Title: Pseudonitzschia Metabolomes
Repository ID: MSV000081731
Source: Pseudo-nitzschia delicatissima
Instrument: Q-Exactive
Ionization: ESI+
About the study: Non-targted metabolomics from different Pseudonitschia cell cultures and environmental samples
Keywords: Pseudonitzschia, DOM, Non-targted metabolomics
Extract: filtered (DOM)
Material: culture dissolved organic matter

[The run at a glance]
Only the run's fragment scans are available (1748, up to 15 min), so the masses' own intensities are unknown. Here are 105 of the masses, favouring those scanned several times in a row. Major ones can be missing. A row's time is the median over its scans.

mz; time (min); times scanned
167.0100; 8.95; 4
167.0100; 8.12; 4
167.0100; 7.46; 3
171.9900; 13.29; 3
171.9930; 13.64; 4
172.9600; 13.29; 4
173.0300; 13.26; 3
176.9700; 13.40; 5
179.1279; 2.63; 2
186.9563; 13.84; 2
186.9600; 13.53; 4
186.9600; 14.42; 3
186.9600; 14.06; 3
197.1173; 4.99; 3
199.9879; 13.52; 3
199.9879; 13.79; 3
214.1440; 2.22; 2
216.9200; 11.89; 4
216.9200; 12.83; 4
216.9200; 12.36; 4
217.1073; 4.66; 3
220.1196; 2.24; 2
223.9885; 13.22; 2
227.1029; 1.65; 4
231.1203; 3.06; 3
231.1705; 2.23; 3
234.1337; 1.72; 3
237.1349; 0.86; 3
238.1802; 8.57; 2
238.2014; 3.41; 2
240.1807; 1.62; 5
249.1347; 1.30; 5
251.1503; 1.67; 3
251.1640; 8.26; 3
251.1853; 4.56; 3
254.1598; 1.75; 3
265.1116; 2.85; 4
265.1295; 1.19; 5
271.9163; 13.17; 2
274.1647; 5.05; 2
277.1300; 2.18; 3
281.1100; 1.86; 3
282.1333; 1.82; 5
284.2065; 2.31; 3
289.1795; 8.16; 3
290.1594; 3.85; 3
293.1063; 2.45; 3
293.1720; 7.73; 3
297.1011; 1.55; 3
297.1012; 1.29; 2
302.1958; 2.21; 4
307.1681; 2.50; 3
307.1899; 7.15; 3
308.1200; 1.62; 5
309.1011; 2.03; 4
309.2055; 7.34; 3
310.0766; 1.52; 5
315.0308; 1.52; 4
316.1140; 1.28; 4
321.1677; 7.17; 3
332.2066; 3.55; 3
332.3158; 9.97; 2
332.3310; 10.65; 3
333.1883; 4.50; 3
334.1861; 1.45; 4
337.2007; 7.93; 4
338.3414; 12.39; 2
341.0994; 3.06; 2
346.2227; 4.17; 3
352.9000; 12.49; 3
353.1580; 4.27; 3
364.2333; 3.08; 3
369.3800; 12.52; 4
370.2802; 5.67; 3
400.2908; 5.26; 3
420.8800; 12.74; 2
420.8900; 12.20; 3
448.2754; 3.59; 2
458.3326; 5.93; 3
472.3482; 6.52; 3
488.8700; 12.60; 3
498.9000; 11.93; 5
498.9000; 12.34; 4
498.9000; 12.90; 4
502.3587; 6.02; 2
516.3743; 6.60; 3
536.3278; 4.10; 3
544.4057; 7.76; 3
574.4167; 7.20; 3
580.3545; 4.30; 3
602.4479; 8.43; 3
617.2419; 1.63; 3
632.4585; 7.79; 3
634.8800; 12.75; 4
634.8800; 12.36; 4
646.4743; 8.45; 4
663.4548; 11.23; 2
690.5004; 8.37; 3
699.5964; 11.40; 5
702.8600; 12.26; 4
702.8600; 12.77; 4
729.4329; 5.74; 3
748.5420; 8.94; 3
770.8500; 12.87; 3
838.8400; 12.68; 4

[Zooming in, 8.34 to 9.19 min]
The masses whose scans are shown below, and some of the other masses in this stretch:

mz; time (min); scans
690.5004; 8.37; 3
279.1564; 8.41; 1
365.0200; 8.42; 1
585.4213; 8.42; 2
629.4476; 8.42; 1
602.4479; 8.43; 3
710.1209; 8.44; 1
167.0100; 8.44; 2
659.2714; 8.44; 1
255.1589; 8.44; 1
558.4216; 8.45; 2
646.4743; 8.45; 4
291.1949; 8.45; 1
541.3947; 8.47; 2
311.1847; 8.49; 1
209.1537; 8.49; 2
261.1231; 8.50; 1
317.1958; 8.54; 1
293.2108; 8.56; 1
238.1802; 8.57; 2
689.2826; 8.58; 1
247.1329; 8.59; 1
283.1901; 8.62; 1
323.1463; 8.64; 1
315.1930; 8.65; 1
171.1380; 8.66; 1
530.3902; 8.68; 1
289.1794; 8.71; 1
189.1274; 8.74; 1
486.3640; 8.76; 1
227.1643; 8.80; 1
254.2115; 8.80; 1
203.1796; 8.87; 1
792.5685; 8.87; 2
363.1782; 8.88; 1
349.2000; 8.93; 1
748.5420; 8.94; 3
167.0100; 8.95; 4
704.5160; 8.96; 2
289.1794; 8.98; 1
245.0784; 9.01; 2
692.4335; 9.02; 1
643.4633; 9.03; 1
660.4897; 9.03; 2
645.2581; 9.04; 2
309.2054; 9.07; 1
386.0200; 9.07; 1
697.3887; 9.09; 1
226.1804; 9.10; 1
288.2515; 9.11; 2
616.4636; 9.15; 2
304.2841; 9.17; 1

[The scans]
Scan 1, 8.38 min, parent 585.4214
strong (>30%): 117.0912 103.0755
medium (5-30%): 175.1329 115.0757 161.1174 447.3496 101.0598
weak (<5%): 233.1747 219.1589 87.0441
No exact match. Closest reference: PPG (9), CC(O)COC(C)COC(C)COC(C)COC(C)COC(C)COC(C)COC(C)COC(C)CO ([M+H]+ 541.3946), shifted by +44.0262 (+C2H4O). (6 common, 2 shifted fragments) So [M+H]+ of C29H60O11. The formula is firmer than the structure.
Peaks: 233.1747: C12H25O4+; 219.1589: C11H23O4+; 175.1329: C9H19O3+; 161.1174: C8H17O3+; 117.0912: C6H13O2+; 115.0757: C6H11O2+; 103.0755: C5H11O2+; 101.0598: C5H9O2+

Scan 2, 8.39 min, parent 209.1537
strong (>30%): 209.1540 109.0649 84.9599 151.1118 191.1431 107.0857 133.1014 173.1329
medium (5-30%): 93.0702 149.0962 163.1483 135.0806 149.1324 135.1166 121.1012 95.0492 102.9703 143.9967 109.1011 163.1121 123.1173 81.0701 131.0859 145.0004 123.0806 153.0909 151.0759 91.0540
Composition C13H21O2+; not identified further.
Peaks: 209.1540: precursor; 191.1431: C13H19O+ (loss of H2O); 173.1329: C13H17+ (loss of 2 H2O); 163.1483: C12H19+ (loss of CH2O2); 163.1121: C11H15O+ (loss of C2H6O); 153.0909: C9H13O2+ (loss of C4H8); 151.1118: C10H15O+ (loss of C3H6O); 151.0759: C9H11O2+ (loss of C4H10); 149.1324: C11H17+ (loss of C2H4O2); 149.0962: C10H13O+ (loss of C3H8O); 135.1166: C10H15+ (loss of C3H6O2); 135.0806: C9H11O+ (loss of C4H10O); 133.1014: C10H13+ (loss of C3H8O2); 131.0859: C10H11+; 123.1173: C9H15+ (loss of C4H6O2); 123.0806: C8H11O+ (loss of C5H10O); 121.1012: C9H13+ (loss of C4H8O2); 109.1011: C8H13+; 109.0649: C7H9O+; 107.0857: C8H11+; 95.0492: C6H7O+; 93.0702: C7H9+; 91.0540: C7H7+; 81.0701: C6H9+

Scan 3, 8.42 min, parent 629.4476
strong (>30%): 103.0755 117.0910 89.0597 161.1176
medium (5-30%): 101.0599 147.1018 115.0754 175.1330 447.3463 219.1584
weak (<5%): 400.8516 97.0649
Ion C31H65O12+, likely [M+H]+ of C31H64O12; structure open. Likely class: Organooxygen compounds.
Candidates for C31H64O12 [M+H]+, with the chance of each: COCC(O)COC(C)COC(C)COC(C)COC(C)COC(C)COC(C)COC(C)COC(C)COC(C)CO (0.16); COCCOCCOCCOC(C)COC(C)COC(C)COC(C)COC(C)COC(C)COC(C)COCCOC (in silico) (0.04); something else (0.80)
Peaks: 219.1584: C11H23O4+; 175.1330: C9H19O3+; 161.1176: C8H17O3+; 147.1018: C7H15O3+; 117.0910: C6H13O2+; 115.0754: C6H11O2+; 103.0755: C5H11O2+; 101.0599: C5H9O2+; 97.0649: C6H9O+; 89.0597: C4H9O2+

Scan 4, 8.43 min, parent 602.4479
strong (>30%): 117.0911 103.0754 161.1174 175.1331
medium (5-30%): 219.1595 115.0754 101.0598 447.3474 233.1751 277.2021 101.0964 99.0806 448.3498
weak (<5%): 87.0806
Comes out with scan 1, and the two masses fit one molecule, C29H60O11, as [M+H]+ there and [M+NH4]+ here. The ion is then C29H64NO11+.
Peaks: 277.2021: C14H29O5+; 233.1751: C12H25O4+; 219.1595: C11H23O4+; 175.1331: C9H19O3+; 161.1174: C8H17O3+; 117.0911: C6H13O2+; 115.0754: C6H11O2+; 103.0754: C5H11O2+; 101.0964: C6H13O+; 101.0598: C5H9O2+; 99.0806: C6H11O+; 87.0806: C5H11O+

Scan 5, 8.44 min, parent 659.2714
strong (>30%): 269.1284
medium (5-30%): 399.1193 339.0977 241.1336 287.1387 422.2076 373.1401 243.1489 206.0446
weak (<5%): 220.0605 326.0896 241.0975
Ion C35H39N4O9+, likely [M+H]+ of C35H38N4O9; structure open. Likely class: Tetrapyrroles and derivatives.
Peaks: 422.2076: C24H28N3O4+; 399.1193: C20H19N2O7+; 373.1401: C19H21N2O6+; 339.0977: C18H15N2O5+; 287.1387: C16H19N2O3+; 269.1284: C16H17N2O2+; 243.1489: C15H19N2O+; 241.1336: C15H17N2O+; 241.0975: C14H13N2O2+; 220.0605: C11H10NO4+; 206.0446: C10H8NO4+

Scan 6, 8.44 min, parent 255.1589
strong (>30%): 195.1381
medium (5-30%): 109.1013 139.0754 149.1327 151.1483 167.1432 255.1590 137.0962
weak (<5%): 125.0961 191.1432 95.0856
Composition C14H23O4+; not identified further.
Peaks: 255.1590: precursor; 195.1381: C12H19O2+ (loss of C2H4O2); 191.1432: C13H19O+ (loss of CH2O2 + H2O); 167.1432: C11H19O+ (loss of C3H4O3); 151.1483: C11H19+; 149.1327: C11H17+; 139.0754: C8H11O2+; 137.0962: C9H13O+; 125.0961: C8H13O+; 109.1013: C8H13+; 95.0856: C7H11+

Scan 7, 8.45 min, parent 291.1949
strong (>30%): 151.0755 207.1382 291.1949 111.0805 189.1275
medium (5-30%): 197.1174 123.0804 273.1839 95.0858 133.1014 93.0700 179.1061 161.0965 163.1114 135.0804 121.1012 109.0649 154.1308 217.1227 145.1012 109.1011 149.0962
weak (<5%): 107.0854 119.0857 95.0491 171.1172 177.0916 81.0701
Composition C18H27O3+; not identified further.
Peaks: 291.1949: precursor; 217.1227: C14H17O2+ (loss of C4H10O); 207.1382: C13H19O2+ (loss of C5H8O); 197.1174: C11H17O3+ (loss of C7H10); 189.1275: C13H17O+; 179.1061: C11H15O2+; 177.0916: C11H13O2+; 171.1172: C13H15+; 163.1114: C11H15O+; 161.0965: C11H13O+; 151.0755: C9H11O2+; 149.0962: C10H13O+; 145.1012: C11H13+; 135.0804: C9H11O+; 133.1014: C10H13+; 123.0804: C8H11O+; 121.1012: C9H13+; 119.0857: C9H11+; 111.0805: C7H11O+; 109.1011: C8H13+; 109.0649: C7H9O+; 107.0854: C8H11+; 95.0858: C7H11+; 95.0491: C6H7O+; 93.0700: C7H9+; 81.0701: C6H9+

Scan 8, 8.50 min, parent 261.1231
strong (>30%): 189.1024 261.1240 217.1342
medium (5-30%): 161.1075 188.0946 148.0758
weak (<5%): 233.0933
Ion C14H17N2O3+, likely [M+H]+ of C14H16N2O3; structure open. Likely class: Azoles.
Peaks: 261.1240: precursor; 233.0933: C12H13N2O3+ (loss of C2H4); 217.1342: C13H17N2O+ (loss of CO2); 189.1024: C11H13N2O+ (loss of C3H4O2); 161.1075: C10H13N2+; 148.0758: C9H10NO+

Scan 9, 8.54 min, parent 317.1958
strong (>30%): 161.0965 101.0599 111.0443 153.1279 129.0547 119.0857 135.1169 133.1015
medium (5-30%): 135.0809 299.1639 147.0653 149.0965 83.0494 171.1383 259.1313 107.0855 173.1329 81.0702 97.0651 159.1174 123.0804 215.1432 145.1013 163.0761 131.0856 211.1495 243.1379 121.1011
Ion C16H29O6+, likely [M+H]+ of C16H28O6; structure open.
Peaks: 215.1432: C15H19O+; 173.1329: C13H17+; 171.1383: C10H19O2+; 163.0761: C10H11O2+; 161.0965: C11H13O+; 159.1174: C12H15+; 153.1279: C10H17O+; 149.0965: C10H13O+; 147.0653: C6H11O4+; 145.1013: C11H13+; 135.1169: C10H15+; 135.0809: C9H11O+; 133.1015: C10H13+; 131.0856: C10H11+; 129.0547: C6H9O3+; 123.0804: C8H11O+; 121.1011: C9H13+; 119.0857: C9H11+; 111.0443: C6H7O2+; 107.0855: C8H11+; 101.0599: C5H9O2+; 97.0651: C6H9O+; 83.0494: C5H7O+; 81.0702: C6H9+

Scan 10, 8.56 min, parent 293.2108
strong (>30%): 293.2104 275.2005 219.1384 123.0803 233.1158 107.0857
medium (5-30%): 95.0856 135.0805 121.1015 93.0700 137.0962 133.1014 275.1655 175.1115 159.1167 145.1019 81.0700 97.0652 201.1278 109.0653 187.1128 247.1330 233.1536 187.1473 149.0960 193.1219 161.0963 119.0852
Composition C18H29O3+; not identified further.
Peaks: 293.2104: precursor; 275.2005: C18H27O2+ (loss of H2O); 233.1536: C15H21O2+ (loss of C3H8O); 219.1384: C14H19O2+ (loss of C4H10O); 193.1219: C12H17O2+; 175.1115: C12H15O+; 161.0963: C11H13O+; 159.1167: C12H15+; 149.0960: C10H13O+; 145.1019: C11H13+; 137.0962: C9H13O+; 135.0805: C9H11O+; 133.1014: C10H13+; 123.0803: C8H11O+; 121.1015: C9H13+; 119.0852: C9H11+; 109.0653: C7H9O+; 107.0857: C8H11+; 97.0652: C6H9O+; 95.0856: C7H11+; 93.0700: C7H9+; 81.0700: C6H9+

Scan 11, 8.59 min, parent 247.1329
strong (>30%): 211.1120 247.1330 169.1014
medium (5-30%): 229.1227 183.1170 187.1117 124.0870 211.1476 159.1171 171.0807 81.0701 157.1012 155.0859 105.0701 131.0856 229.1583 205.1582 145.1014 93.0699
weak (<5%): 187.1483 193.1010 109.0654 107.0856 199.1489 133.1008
Composition C15H19O3+; not identified further.
Peaks: 247.1330: precursor; 229.1227: C15H17O2+ (loss of H2O); 211.1120: C15H15O+ (loss of 2 H2O); 193.1010: C15H13+ (loss of 3 H2O); 187.1117: C13H15O+ (loss of C2H4O2); 183.1170: C14H15+ (loss of CH2O2 + H2O); 171.0807: C12H11O+ (loss of C3H8O2); 169.1014: C13H13+ (loss of C2H6O3); 159.1171: C12H15+ (loss of C3H4O3); 157.1012: C12H13+ (loss of C3H6O3); 155.0859: C12H11+ (loss of C3H8O3); 145.1014: C11H13+; 133.1008: C10H13+; 131.0856: C10H11+; 109.0654: C7H9O+; 107.0856: C8H11+; 105.0701: C8H9+; 93.0699: C7H9+; 81.0701: C6H9+

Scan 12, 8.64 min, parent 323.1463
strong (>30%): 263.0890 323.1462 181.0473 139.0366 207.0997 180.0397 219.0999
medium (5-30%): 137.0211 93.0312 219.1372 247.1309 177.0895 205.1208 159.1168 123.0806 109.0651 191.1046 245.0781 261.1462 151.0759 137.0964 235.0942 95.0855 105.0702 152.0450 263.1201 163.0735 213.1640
Ion C15H24NaO6+, likely [M+Na]+ of C15H24O6; structure open.
Peaks: 323.1462: precursor; 263.0890: C12H16NaO5+ (loss of C3H8O); 261.1462: C14H22NaO3+ (loss of CH2O3); 247.1309: C13H20NaO3+ (loss of C2H4O3); 235.0942: C11H16NaO4+ (loss of C4H8O2); 219.0999: C11H16NaO3+; 207.0997: C10H16NaO3+; 205.1208: C11H18NaO2+; 191.1046: C10H16NaO2+; 181.0473: C7H10NaO4+; 177.0895: C9H14NaO2+; 163.0735: C8H12NaO2+; 159.1168: C12H15+; 151.0759: C9H11O2+; 139.0366: C5H8NaO3+; 137.0964: C9H13O+; 137.0211: C5H6NaO3+; 123.0806: C8H11O+; 109.0651: C7H9O+; 105.0702: C8H9+; 95.0855: C7H11+; 93.0312: C4H6NaO+

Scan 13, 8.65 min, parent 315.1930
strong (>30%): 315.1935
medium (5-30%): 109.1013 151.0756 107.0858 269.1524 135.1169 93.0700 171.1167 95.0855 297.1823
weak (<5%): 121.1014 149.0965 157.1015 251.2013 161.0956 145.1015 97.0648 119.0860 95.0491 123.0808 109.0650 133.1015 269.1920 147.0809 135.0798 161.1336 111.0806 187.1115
Tentative composition C18H28NaO3+.
Peaks: 315.1935: precursor; 297.1823: C18H26NaO2+ (loss of H2O); 269.1524: C16H22NaO2+ (loss of C2H6O); 251.2013: C16H27O2+ (loss of C2HNaO); 187.1115: C13H15O+; 171.1167: C13H15+; 161.1336: C12H17+; 161.0956: C11H13O+; 157.1015: C12H13+; 151.0756: C9H11O2+; 149.0965: C10H13O+; 147.0809: C10H11O+; 145.1015: C11H13+; 135.1169: C10H15+; 135.0798: C9H11O+; 133.1015: C10H13+; 123.0808: C8H11O+; 121.1014: C9H13+; 119.0860: C9H11+; 111.0806: C7H11O+; 109.1013: C8H13+; 109.0650: C7H9O+; 107.0858: C8H11+; 97.0648: C6H9O+; 95.0855: C7H11+; 95.0491: C6H7O+; 93.0700: C7H9+

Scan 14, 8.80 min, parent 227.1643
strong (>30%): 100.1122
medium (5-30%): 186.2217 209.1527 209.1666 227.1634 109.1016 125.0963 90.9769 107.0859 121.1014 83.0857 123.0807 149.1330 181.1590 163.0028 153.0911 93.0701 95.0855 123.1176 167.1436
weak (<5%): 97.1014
Ion C13H23O3+, likely [M+H]+ of C13H22O3; structure open.

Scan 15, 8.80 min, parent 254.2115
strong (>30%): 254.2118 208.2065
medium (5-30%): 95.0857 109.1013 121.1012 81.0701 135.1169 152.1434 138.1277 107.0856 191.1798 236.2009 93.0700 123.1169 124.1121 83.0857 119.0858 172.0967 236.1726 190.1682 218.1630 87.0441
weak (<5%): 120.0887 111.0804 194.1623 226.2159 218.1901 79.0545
Composition C15H28NO2+; not identified further.
Peaks: 254.2118: precursor; 236.2009: C15H26NO+ (loss of H2O); 226.2159: C14H28NO+ (loss of CO); 218.1901: C15H24N+ (loss of 2 H2O); 208.2065: C14H26N+ (loss of CH2O2); 191.1798: C14H23+ (loss of CH5NO2); 152.1434: C10H18N+; 138.1277: C9H16N+; 135.1169: C10H15+; 124.1121: C8H14N+; 123.1169: C9H15+; 121.1012: C9H13+; 119.0858: C9H11+; 111.0804: C7H11O+; 109.1013: C8H13+; 107.0856: C8H11+; 95.0857: C7H11+; 93.0700: C7H9+; 87.0441: C4H7O2+; 83.0857: C6H11+; 81.0701: C6H9+; 79.0545: C6H7+

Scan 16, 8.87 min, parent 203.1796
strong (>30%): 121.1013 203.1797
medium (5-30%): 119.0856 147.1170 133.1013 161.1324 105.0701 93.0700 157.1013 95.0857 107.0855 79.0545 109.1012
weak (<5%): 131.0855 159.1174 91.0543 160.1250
Composition C15H23+; not identified further.
Peaks: 203.1797: precursor; 161.1324: C12H17+ (loss of C3H6); 159.1174: C12H15+ (loss of C3H8); 147.1170: C11H15+ (loss of C4H8); 133.1013: C10H13+ (loss of C5H10); 131.0855: C10H11+ (loss of C5H12); 121.1013: C9H13+ (loss of C6H10); 119.0856: C9H11+ (loss of C6H12); 109.1012: C8H13+ (loss of C7H10); 107.0855: C8H11+ (loss of C7H12); 105.0701: C8H9+ (loss of C7H14); 95.0857: C7H11+; 93.0700: C7H9+; 91.0543: C7H7+; 79.0545: C6H7+

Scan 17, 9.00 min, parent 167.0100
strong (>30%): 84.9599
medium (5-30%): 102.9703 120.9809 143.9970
Reads as calcium adduct ion (CaC3H8N2O2Na+).

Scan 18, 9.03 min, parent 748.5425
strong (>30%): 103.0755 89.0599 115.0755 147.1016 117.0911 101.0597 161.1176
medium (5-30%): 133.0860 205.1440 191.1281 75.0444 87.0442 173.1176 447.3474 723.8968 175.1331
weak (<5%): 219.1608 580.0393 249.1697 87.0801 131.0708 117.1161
Ion C36H78NO14+, likely [M+NH4]+ of C36H74O14; structure open.
Peaks: 249.1697: C12H25O5+; 205.1440: C10H21O4+; 191.1281: C9H19O4+; 175.1331: C9H19O3+; 173.1176: C9H17O3+; 161.1176: C8H17O3+; 147.1016: C7H15O3+; 133.0860: C6H13O3+; 131.0708: C6H11O3+; 117.0911: C6H13O2+; 115.0755: C6H11O2+; 103.0755: C5H11O2+; 101.0597: C5H9O2+; 89.0599: C4H9O2+; 87.0801: C5H11O+; 87.0442: C4H7O2+; 75.0444: C3H7O2+

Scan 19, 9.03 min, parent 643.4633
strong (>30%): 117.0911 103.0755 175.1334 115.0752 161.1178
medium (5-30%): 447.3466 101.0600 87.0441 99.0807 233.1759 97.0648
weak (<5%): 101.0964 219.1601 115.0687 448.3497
Ion C32H67O12+, likely [M+H]+ of C32H66O12; structure open.
Candidates for C32H66O12 [M+H]+, with the chance of each: CCOCC(O)COC(C)COC(C)COC(C)COC(C)COC(C)COC(C)COC(C)COC(C)COC(C)CO (0.10); CC(O)COC(C)COC(C)COC(C)COC(C)COC(C)COC(C)COC(C)COC(C)COC(C)COCCO (in silico) (0.09); CC(CO)OCC(C)OCC(C)OCC(C)OCC(C)OCC(C)OCC(C)OCC(C)OCC(C)OCC(C)OCCO (in silico) (0.05); something else (0.76)
Peaks: 233.1759: C12H25O4+; 219.1601: C11H23O4+; 175.1334: C9H19O3+; 161.1178: C8H17O3+; 117.0911: C6H13O2+; 115.0752: C6H11O2+; 103.0755: C5H11O2+; 101.0964: C6H13O+; 101.0600: C5H9O2+; 99.0807: C6H11O+; 97.0648: C6H9O+; 87.0441: C4H7O2+

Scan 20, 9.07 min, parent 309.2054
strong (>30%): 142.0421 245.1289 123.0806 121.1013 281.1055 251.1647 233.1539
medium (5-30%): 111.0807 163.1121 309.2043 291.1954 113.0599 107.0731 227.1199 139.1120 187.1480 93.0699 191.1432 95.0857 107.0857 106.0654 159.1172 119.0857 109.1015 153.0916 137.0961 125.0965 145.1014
Tentative composition C18H29O4+.
Peaks: 309.2043: precursor; 291.1954: C18H27O3+ (loss of H2O); 251.1647: C15H23O3+ (loss of C3H6O); 233.1539: C15H21O2+ (loss of C3H8O2); 191.1432: C13H19O+; 187.1480: C14H19+; 163.1121: C11H15O+; 159.1172: C12H15+; 153.0916: C9H13O2+; 145.1014: C11H13+; 142.0421: C10H6O+•; 139.1120: C9H15O+; 137.0961: C9H13O+; 125.0965: C8H13O+; 123.0806: C8H11O+; 121.1013: C9H13+; 119.0857: C9H11+; 113.0599: C6H9O2+; 111.0807: C7H11O+; 109.1015: C8H13+; 107.0857: C8H11+; 95.0857: C7H11+; 93.0699: C7H9+

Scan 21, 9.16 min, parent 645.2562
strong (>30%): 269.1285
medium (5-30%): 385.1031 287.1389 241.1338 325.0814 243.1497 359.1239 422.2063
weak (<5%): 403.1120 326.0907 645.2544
Ion C34H37N4O9+, likely [M+H]+ of C34H36N4O9; structure open. Likely class: Tetrapyrroles and derivatives.
Peaks: 645.2544: precursor; 422.2063: C24H28N3O4+; 385.1031: C19H17N2O7+; 359.1239: C18H19N2O6+; 325.0814: C17H13N2O5+; 287.1389: C16H19N2O3+; 269.1285: C16H17N2O2+; 243.1497: C15H19N2O+; 241.1338: C15H17N2O+

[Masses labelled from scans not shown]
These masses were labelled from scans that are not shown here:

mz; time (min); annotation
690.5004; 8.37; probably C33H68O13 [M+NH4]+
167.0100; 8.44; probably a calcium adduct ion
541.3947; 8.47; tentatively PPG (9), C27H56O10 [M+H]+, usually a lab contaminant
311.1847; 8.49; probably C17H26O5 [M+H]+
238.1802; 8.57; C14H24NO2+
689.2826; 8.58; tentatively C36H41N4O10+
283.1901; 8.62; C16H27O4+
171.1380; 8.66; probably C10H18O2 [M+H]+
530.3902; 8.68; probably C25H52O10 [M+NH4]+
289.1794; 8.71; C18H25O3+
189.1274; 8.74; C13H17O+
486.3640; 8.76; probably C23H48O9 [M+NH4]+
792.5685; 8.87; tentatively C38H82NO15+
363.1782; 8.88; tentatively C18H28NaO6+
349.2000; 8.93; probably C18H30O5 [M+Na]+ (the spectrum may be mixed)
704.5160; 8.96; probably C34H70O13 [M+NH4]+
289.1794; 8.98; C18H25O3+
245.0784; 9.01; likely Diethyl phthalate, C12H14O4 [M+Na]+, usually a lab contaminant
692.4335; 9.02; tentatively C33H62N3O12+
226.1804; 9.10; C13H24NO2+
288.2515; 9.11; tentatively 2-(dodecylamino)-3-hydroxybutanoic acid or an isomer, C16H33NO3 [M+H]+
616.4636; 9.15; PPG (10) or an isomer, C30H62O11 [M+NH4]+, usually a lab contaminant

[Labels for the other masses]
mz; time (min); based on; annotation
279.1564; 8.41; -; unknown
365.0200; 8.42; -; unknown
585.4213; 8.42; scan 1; probably C29H60O11 [M+H]+
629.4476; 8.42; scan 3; probably C31H64O12 [M+H]+
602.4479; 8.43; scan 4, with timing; probably [M+NH4]+ of the molecule that gives 585.4213 (C29H60O11)
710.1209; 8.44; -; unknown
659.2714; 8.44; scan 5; probably C35H38N4O9 [M+H]+
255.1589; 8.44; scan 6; C14H23O4+
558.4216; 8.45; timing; probably [M+NH4]+ of the molecule that gives 541.3947 (tentatively PPG (9)), usually a lab contaminant
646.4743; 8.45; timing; probably [M+NH4]+ of the molecule that gives 629.4476 (C31H64O12)
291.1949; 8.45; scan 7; C18H27O3+
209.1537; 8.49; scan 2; C13H21O2+
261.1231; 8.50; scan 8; probably C14H16N2O3 [M+H]+
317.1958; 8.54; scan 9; probably C16H28O6 [M+H]+
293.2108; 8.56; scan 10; C18H29O3+
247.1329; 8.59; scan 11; C15H19O3+
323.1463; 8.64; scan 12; probably C15H24O6 [M+Na]+
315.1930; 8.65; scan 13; tentatively C18H28NaO3+
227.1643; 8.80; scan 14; probably C13H22O3 [M+H]+
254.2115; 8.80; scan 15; C15H28NO2+
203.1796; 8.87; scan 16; C15H23+
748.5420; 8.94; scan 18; probably C36H74O14 [M+NH4]+
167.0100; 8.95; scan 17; probably a calcium adduct ion
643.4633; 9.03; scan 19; probably C32H66O12 [M+H]+
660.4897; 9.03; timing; probably [M+NH4]+ of the molecule that gives 643.4633 (C32H66O12)
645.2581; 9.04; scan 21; probably C34H36N4O9 [M+H]+
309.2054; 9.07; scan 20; tentatively C18H29O4+
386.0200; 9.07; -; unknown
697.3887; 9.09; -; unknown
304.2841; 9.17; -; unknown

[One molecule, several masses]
- At 8.42 min, 2 masses probably come from one molecule, C29H60O11: 585.4213 [M+H]+ and 602.4479 [M+NH4]+.
- At 8.42 min, 2 masses probably come from one molecule, C31H64O12: 629.4476 [M+H]+ and 646.4743 [M+NH4]+.
- At 8.47 min, 2 masses probably come from one molecule, tentatively PPG (9) (C27H56O10), usually a lab contaminant: 541.3947 [M+H]+ and 558.4216 [M+NH4]+.
- At 9.03 min, 2 masses probably come from one molecule, C32H66O12: 643.4633 [M+H]+ and 660.4897 [M+NH4]+.